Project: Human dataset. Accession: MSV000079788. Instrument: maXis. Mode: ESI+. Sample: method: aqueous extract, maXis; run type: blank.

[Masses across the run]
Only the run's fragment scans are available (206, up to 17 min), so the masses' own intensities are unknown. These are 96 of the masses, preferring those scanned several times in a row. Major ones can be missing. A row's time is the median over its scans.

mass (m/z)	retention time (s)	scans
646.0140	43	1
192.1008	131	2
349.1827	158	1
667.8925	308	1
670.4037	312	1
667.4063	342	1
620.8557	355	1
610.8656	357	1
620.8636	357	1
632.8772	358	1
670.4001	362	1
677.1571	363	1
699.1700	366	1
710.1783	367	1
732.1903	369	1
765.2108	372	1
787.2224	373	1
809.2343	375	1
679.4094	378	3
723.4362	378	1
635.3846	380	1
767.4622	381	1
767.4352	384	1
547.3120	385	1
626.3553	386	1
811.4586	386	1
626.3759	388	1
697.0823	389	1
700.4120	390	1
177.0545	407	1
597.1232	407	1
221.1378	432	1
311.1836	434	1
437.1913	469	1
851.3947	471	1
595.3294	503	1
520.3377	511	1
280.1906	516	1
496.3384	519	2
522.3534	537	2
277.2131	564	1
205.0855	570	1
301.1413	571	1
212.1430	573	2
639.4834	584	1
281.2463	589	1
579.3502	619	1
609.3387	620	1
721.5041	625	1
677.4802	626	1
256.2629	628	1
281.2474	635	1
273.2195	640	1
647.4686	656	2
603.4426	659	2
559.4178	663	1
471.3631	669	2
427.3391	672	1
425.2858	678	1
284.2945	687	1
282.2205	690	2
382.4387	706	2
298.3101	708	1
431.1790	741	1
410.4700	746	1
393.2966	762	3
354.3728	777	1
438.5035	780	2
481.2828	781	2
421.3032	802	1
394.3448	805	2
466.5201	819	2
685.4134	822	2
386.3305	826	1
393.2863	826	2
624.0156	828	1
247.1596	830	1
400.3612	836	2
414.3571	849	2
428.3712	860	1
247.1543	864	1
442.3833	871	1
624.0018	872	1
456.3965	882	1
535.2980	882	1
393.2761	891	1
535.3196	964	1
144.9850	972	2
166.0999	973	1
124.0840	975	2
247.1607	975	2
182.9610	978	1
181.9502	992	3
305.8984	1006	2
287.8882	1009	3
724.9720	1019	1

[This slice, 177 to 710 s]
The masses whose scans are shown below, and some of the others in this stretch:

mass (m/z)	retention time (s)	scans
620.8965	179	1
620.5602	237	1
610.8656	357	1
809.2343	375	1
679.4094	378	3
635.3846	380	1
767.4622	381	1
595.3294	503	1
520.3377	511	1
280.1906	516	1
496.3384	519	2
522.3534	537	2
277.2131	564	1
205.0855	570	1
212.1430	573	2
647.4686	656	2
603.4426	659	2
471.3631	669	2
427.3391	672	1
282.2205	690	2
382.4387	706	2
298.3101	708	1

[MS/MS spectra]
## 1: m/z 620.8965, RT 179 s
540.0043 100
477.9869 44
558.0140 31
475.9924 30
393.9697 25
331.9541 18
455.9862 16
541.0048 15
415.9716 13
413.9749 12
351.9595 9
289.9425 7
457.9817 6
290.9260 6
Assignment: Likely inorganic or metal-containing ion.

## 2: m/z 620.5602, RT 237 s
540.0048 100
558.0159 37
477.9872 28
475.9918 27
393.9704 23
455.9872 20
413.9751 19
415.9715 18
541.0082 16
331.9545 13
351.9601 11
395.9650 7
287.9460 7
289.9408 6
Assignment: Likely inorganic or metal-containing ion.

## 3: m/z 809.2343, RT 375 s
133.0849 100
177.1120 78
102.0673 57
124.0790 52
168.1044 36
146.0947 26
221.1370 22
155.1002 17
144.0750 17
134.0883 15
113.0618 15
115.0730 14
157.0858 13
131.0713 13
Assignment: By mass alone: 144.0750 C5H10N3O2+. No confident formula. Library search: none.

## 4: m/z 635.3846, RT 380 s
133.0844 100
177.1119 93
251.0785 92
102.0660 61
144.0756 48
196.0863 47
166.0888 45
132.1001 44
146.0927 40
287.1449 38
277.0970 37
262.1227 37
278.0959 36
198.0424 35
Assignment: Best ion formula, uncertain: C28H59O15+. This scan alone may not settle the call. Some main peaks are unassigned, so the spectrum may be mixed.

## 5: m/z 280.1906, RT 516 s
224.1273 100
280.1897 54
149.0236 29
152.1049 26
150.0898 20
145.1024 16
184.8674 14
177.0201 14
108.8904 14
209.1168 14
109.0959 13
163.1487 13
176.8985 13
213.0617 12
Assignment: C16H26NO3+; most likely C16H25NO3 as [M+H]+. No structure assigned.

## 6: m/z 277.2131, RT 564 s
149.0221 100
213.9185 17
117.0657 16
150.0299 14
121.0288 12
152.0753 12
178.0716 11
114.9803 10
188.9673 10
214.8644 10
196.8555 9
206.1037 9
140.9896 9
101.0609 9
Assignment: No confident formula. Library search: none.

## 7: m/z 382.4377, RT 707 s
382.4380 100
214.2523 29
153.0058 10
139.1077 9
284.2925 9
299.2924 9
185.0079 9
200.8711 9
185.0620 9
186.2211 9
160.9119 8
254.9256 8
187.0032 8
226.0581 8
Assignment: Best ion formula, uncertain: C26H56N+. This scan alone may not settle the call.

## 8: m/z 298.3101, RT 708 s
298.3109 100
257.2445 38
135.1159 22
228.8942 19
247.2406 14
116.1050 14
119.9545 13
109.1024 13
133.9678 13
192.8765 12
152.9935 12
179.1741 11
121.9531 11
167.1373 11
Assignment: Best ion formula, uncertain: C19H40NO+. Some main peaks are unassigned, so the spectrum may be mixed.

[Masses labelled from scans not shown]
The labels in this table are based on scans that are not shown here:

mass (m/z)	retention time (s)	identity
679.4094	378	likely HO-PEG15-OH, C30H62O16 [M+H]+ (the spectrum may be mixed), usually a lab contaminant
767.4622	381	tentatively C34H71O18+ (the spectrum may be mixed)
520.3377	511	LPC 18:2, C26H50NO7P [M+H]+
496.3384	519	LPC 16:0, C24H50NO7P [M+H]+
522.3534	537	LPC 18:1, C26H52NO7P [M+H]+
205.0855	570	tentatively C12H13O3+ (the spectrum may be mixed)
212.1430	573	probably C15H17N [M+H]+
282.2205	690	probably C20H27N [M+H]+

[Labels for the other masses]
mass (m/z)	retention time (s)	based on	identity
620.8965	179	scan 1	probably an inorganic or metal-containing ion
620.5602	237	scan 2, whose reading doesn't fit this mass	unassigned
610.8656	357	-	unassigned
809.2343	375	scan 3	unassigned
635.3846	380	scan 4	tentatively C28H59O15+ (the spectrum may be mixed)
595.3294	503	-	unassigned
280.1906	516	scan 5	probably C16H25NO3 [M+H]+
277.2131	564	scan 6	unassigned
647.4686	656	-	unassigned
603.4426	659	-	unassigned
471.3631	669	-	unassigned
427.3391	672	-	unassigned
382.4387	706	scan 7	tentatively C26H56N+
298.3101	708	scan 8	tentatively C19H40NO+ (the spectrum may be mixed)